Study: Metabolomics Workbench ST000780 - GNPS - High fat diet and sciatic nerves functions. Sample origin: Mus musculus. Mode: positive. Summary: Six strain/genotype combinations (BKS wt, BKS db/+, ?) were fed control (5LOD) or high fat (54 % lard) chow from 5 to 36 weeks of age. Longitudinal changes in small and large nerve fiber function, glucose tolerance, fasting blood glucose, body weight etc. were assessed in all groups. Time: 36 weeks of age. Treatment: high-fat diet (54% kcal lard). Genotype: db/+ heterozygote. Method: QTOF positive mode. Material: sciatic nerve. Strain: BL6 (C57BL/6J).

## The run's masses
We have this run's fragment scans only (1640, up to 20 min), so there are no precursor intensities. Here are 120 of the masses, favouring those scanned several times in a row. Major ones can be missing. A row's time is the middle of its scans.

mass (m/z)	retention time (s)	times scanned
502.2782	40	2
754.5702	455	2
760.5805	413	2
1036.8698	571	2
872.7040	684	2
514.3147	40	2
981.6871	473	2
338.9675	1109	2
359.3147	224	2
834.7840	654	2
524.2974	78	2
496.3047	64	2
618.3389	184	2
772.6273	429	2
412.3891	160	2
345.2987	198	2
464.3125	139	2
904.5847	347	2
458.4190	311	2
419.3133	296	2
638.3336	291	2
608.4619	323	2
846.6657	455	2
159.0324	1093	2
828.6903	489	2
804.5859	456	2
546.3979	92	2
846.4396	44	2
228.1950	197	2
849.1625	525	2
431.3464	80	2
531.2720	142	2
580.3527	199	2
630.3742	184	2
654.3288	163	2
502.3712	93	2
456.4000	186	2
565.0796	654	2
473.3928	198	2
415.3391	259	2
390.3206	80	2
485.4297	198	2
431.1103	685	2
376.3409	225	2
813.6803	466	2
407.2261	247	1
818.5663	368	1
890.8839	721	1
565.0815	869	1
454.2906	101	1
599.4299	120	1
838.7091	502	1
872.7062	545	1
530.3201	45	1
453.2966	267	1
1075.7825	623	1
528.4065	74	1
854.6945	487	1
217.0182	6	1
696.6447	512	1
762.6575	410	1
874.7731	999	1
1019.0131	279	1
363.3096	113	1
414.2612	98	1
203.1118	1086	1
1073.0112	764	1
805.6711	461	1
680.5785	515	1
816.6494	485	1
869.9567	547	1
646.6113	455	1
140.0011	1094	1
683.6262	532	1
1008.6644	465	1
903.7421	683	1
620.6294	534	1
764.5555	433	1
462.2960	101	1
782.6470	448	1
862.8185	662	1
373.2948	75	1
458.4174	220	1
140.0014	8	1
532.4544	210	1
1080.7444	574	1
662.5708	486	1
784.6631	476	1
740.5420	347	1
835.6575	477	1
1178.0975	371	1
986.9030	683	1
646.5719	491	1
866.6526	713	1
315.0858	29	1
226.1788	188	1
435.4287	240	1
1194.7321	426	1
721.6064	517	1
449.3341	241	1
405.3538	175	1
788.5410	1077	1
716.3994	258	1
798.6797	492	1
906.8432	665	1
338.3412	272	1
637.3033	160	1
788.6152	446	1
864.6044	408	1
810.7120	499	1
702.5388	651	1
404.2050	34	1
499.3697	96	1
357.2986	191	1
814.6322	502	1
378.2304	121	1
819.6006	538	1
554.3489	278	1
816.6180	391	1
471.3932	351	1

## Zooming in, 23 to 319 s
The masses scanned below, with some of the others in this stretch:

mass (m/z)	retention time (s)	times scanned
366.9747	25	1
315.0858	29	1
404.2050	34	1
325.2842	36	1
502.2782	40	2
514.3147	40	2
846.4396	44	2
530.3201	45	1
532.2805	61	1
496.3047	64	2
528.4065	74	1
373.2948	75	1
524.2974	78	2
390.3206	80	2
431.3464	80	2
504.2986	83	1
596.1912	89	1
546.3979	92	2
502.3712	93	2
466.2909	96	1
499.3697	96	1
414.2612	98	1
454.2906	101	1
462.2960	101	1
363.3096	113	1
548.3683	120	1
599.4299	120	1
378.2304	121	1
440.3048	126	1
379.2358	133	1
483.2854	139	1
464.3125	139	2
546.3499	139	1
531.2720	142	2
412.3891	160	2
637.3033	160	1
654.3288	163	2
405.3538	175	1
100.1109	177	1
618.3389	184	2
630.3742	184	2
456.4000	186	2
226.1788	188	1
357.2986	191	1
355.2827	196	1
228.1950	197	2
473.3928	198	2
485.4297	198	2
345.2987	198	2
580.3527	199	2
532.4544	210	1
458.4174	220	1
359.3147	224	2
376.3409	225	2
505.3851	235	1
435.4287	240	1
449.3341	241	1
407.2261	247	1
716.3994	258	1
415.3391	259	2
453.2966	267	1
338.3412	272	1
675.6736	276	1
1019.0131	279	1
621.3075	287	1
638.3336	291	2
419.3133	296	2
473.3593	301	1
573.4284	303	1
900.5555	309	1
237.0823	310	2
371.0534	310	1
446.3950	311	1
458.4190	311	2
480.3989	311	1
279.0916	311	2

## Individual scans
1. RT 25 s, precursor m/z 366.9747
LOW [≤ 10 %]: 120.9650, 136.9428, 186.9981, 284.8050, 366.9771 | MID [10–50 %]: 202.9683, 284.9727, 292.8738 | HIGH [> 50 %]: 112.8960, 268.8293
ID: Likely inorganic or metal-containing ion.

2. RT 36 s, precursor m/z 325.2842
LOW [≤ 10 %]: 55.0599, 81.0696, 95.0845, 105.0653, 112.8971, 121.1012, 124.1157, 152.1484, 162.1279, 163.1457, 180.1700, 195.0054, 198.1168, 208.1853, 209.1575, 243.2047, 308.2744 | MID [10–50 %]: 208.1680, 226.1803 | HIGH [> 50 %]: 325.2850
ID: Low-mass fragments fit 121.1012 C9H13+.

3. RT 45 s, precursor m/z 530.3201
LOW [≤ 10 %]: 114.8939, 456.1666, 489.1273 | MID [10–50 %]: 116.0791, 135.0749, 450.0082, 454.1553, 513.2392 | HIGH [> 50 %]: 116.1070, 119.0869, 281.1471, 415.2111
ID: Tentative formulas, best first: C27H49NO7P+ 0.08.

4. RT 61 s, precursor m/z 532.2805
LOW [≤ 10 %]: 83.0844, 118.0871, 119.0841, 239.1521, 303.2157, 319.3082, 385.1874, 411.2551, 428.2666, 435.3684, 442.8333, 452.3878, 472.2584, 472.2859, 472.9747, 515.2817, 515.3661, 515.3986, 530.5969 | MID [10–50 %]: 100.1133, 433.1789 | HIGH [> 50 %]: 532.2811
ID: Low-mass fragments fit 118.0871 C5H12NO2+, 100.1133 C6H14N+, 83.0844 C6H11+.

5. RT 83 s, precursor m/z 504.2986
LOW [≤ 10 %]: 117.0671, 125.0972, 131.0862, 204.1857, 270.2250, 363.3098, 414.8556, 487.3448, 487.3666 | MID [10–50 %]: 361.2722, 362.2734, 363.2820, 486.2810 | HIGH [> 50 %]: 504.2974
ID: Precursor loses C2H8NO4P to 363.2820. Low-mass fragments fit 131.0862 C10H11+, 125.0972 C8H13O+.

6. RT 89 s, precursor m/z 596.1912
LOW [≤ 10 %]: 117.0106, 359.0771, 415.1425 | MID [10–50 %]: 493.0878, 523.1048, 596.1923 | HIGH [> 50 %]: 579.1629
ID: Precursor ion composition C27H27FN7O8+; no structure assigned.
Peak formulas, by exact mass: 117.0106 C3H2FN2O2+; 493.0878 C22H14FN6O7+; 523.1048 C23H16FN6O8+; 579.1629 C27H24FN6O8+; 596.1923 C27H27FN7O8+ precursor

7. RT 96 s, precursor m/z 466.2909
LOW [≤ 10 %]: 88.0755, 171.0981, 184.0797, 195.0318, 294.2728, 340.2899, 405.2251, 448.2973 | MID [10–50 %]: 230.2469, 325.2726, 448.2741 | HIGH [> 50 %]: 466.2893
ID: lysophosphatidylethanolamine; LPE 17:1; C22H44NO7P; [M+H]+.
Peak formulas, by exact mass: 88.0755 C4H10NO+; 230.2469 C14H32NO+; 325.2726 C20H37O3+; 466.2893 C22H45NO7P+ precursor

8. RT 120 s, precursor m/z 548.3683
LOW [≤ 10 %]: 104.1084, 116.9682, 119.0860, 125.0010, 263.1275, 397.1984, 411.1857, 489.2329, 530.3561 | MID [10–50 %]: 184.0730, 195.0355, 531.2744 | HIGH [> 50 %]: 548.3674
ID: Fragments are those of a lysophosphatidylcholine. Mass fits LPC 20:2, C28H54NO7P, as [M+H]+.
Peak formulas, by exact mass: 119.0860 C9H11+; 125.0010 C2H6O4P+; 184.0730 C5H15NO4P+; 263.1275 C15H19O4+; 548.3674 C28H55NO7P+ precursor

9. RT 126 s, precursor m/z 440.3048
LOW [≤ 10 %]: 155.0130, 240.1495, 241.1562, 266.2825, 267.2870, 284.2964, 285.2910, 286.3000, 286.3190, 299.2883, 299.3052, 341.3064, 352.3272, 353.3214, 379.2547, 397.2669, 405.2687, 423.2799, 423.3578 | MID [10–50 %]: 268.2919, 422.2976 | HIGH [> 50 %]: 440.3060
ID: Best ion formula, uncertain: C21H45NO6P+. What was isolated is the M+2 isotope of that ion.

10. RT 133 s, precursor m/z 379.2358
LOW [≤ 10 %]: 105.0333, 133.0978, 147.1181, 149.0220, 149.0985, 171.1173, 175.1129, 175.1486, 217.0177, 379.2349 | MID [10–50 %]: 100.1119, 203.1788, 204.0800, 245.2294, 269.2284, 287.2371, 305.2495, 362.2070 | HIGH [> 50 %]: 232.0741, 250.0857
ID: [M+NH4]+ of C24H27NO2; best candidate, uncertain: Octocrylene, CCCCC(CC)COC(=O)C(C#N)=C(c1ccccc1)c1ccccc1.

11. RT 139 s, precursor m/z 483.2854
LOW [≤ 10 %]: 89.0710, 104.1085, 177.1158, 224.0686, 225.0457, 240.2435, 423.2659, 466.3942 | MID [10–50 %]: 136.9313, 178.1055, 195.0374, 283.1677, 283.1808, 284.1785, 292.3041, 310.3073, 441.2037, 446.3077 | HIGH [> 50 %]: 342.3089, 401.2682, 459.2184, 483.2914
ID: Precursor loses C2H4O2 to 423.2659. Low-mass fragments fit 89.0710 C3H9N2O+.

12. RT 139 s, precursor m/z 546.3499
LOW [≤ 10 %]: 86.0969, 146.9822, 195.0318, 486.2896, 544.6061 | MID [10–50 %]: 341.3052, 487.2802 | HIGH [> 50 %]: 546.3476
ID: [M+Na]+ of C26H54NO7P. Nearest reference: LPC 18:0; the fit is partial. Class: lysophosphatidylcholine.
Peak formulas, by exact mass: 146.9822 C2H5NaO4P+; 341.3052 C21H41O3+; 487.2802 C23H45NaO7P+; 546.3476 C26H54NNaO7P+ precursor

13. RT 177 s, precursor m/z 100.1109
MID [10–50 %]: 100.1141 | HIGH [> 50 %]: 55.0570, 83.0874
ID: Best ion formula, uncertain: C6H14N+. This scan alone may not settle the call.

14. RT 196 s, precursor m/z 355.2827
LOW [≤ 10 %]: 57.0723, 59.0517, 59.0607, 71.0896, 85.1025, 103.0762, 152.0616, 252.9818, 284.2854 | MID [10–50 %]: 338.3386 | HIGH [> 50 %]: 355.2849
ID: Low-mass fragments fit 103.0762 C5H11O2+, 59.0607 C2H7N2+.

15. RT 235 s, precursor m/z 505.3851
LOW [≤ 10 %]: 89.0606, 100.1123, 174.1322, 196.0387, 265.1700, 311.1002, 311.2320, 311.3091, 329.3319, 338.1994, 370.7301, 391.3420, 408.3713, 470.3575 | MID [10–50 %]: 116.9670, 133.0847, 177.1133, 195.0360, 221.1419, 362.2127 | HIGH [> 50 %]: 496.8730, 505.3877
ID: Low-mass fragments fit 100.1123 C6H14N+, 89.0606 C4H9O2+.

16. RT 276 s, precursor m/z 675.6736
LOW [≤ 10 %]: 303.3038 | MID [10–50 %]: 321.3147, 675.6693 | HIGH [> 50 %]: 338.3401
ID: The ion is C44H87N2O2+. Likely class: Fatty Acyls.
Peak formulas, by exact mass: 303.3038 C22H39+; 321.3147 C22H41O+; 338.3401 C22H44NO+; 675.6693 C44H87N2O2+ precursor

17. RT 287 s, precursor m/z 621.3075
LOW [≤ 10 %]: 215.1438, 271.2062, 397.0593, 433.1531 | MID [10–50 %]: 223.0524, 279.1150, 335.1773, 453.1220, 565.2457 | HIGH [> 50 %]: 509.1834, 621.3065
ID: C33H51O7P2+; most likely C33H50O7P2 as [M+H]+. No structure assigned. Likely class: Benzene and substituted derivatives.
Peak formulas, by exact mass: 215.1438 C15H19O+; 223.0524 C11H12O3P+; 271.2062 C19H27O+; 279.1150 C15H20O3P+; 397.0593 C17H19O7P2+; 433.1531 C19H31O7P2+; 453.1220 C21H27O7P2+; 509.1834 C25H35O7P2+; 565.2457 C29H43O7P2+; 621.3065 C33H51O7P2+ precursor

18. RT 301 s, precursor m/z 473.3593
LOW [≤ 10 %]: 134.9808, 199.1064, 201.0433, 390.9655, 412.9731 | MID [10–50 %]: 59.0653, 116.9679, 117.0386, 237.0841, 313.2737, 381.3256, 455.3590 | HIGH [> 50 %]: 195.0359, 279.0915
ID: The ion is C30H49O4+. Some main peaks are unassigned, so the spectrum may be mixed.

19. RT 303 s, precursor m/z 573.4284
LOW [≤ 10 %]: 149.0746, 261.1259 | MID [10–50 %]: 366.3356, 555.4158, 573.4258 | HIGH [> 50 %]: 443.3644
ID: C31H61N2O5S+; most likely C31H60N2O5S as [M+H]+. No structure assigned. Likely class: Fatty Acyls.
Possible structures for C31H60N2O5S [M+H]+ (probability): CCCCCCCCCCCCCCCCCCCC(=O)SCCNC(=O)CCNC(=O)C(O)C(C)(C)CO (in silico) (0.21); not listed (0.79)
Peak formulas, by exact mass: 149.0746 C5H13N2OS+; 366.3356 C23H44NO2+; 555.4158 C31H59N2O4S+; 573.4258 C31H61N2O5S+ precursor

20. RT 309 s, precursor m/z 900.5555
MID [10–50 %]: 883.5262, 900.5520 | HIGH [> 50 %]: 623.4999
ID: C47H83NO13P+; most likely C47H79O13P as [M+NH4]+. No structure assigned. Likely class: Glycerophospholipids.

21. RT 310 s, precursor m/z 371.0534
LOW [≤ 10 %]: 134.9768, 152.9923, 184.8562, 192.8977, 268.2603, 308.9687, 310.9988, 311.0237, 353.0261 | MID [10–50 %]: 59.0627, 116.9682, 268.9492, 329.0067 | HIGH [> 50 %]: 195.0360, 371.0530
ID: Likely metal adduct ion.

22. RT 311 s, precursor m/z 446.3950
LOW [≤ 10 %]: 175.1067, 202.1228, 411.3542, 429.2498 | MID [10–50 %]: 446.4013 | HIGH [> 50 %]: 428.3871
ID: Tentative formulas, best first: C29H52NO2+ 0.91. The first would be C29H51NO2 as [M+H]+. If C29H52NO2+: assigned ions: 428.3871 C29H50NO+, 202.1228 C13H16NO+. Precursor loses H2O to 428.3871.

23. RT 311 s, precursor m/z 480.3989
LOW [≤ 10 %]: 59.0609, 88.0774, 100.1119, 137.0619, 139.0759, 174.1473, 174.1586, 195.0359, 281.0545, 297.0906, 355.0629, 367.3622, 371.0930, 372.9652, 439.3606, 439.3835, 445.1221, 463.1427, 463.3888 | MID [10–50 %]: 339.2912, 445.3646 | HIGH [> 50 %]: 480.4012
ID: Precursor loses H2O + NH3 to 445.3646. Low-mass fragments fit 100.1119 C6H14N+, 59.0609 C2H7N2+.

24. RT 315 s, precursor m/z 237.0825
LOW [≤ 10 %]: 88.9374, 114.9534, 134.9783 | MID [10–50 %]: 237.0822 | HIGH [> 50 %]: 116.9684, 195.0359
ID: Likely inorganic or metal-containing ion.

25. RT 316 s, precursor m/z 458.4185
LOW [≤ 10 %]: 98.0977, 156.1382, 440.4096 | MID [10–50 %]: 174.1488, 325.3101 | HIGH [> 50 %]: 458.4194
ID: C27H56NO4+; most likely C27H55NO4 as [M+H]+. No structure assigned. Likely class: Fatty Acyls.
Possible structures for C27H55NO4 [M+H]+ (probability): CCCCCCCCCCCCCCCCCC(=O)OC(C)CN(CC(C)O)CC(C)O (in silico) (0.10); not listed (0.90)
Peak formulas, by exact mass: 98.0977 C6H12N+; 156.1382 C9H18NO+; 174.1488 C9H20NO2+; 325.3101 C21H41O2+; 440.4096 C27H54NO3+; 458.4194 C27H56NO4+ precursor

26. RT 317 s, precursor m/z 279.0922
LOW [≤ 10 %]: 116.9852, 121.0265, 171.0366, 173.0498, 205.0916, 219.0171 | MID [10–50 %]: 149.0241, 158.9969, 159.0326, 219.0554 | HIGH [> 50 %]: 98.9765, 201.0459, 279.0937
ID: [M+H]+ of C18H15OP: Triphenylphosphine oxide, O=P(c1ccccc1)(c1ccccc1)c1ccccc1, or an isomer much like it. Some main peaks are unassigned, so the spectrum may be mixed.

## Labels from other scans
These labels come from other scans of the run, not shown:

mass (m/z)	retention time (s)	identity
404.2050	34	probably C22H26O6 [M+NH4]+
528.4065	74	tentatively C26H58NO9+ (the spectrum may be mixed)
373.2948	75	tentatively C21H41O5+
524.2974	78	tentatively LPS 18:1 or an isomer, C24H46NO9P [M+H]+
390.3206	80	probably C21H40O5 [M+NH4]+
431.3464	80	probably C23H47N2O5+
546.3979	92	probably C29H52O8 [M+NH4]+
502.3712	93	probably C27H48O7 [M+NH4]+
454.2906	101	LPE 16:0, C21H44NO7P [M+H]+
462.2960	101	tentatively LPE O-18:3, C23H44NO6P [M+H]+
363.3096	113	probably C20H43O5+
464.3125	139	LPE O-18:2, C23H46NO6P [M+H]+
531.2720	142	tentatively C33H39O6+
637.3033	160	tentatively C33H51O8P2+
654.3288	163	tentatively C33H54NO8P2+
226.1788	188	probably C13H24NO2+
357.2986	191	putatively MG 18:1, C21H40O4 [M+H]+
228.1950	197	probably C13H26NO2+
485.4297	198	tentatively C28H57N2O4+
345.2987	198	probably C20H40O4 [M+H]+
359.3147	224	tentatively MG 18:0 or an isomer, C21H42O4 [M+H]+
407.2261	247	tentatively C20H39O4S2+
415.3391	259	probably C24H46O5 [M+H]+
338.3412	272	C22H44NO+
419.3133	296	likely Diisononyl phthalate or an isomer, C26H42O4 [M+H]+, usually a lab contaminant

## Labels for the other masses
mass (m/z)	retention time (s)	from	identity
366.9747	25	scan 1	probably an inorganic or metal-containing ion
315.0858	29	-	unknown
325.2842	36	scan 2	unknown
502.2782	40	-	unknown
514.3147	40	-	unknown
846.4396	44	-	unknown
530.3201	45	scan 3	unknown
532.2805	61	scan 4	unknown
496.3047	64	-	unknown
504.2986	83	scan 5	unknown
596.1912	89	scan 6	C27H27FN7O8+
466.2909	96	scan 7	LPE 17:1, C22H44NO7P [M+H]+
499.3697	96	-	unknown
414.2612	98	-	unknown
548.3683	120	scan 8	LPC 20:2, C28H54NO7P [M+H]+
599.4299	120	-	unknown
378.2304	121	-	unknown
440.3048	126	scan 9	perhaps an isotope peak of C21H45NO6P+
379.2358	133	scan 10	tentatively Octocrylene, C24H27NO2 [M+NH4]+, usually a lab contaminant
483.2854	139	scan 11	unknown
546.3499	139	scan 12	tentatively LPC 18:0 or an isomer, C26H54NO7P [M+Na]+
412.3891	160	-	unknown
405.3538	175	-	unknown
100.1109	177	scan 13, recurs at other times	tentatively C6H14N+ (perhaps background, or a peak's tail)
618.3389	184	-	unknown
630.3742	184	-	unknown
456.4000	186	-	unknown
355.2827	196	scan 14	unknown
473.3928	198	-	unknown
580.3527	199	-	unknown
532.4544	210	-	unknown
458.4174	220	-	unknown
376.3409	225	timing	probably [M+NH4]+ of the molecule that gives 359.3147 (tentatively MG 18:0 or an isomer)
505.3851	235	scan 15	unknown
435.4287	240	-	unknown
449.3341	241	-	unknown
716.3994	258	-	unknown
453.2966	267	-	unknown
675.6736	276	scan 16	C44H87N2O2+
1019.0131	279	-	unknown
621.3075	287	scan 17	probably C33H50O7P2 [M+H]+
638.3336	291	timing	probably [M+NH4]+ of the molecule that gives 621.3075 (C33H50O7P2)
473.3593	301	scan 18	probably C30H49O4+ (the spectrum may be mixed)
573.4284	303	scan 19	probably C31H60N2O5S [M+H]+
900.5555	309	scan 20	probably C47H79O13P [M+NH4]+
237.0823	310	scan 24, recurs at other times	probably an inorganic or metal-containing ion (perhaps background, or a peak's tail)
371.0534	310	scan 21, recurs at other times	probably a metal adduct ion (perhaps background, or a peak's tail)
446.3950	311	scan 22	unknown
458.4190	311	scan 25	probably C27H55NO4 [M+H]+
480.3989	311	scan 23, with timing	probably [M+Na]+ of the molecule that gives 458.4190 (C27H55NO4)
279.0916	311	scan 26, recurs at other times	likely Triphenylphosphine oxide or an isomer, C18H15OP [M+H]+ (the spectrum may be mixed), usually a lab contaminant (perhaps background, or a peak's tail)

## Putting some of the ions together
- At 224 s, 2 masses probably come from one molecule, tentatively MG 18:0 or an isomer (C21H42O4): 359.3147 [M+H]+ and 376.3409 [M+NH4]+.
- At 287 s, 2 masses probably come from one molecule, C33H50O7P2: 621.3075 [M+H]+ and 638.3336 [M+NH4]+.
- At 311 s, 2 masses probably come from one molecule, C27H55NO4: 458.4190 [M+H]+ and 480.3989 [M+Na]+.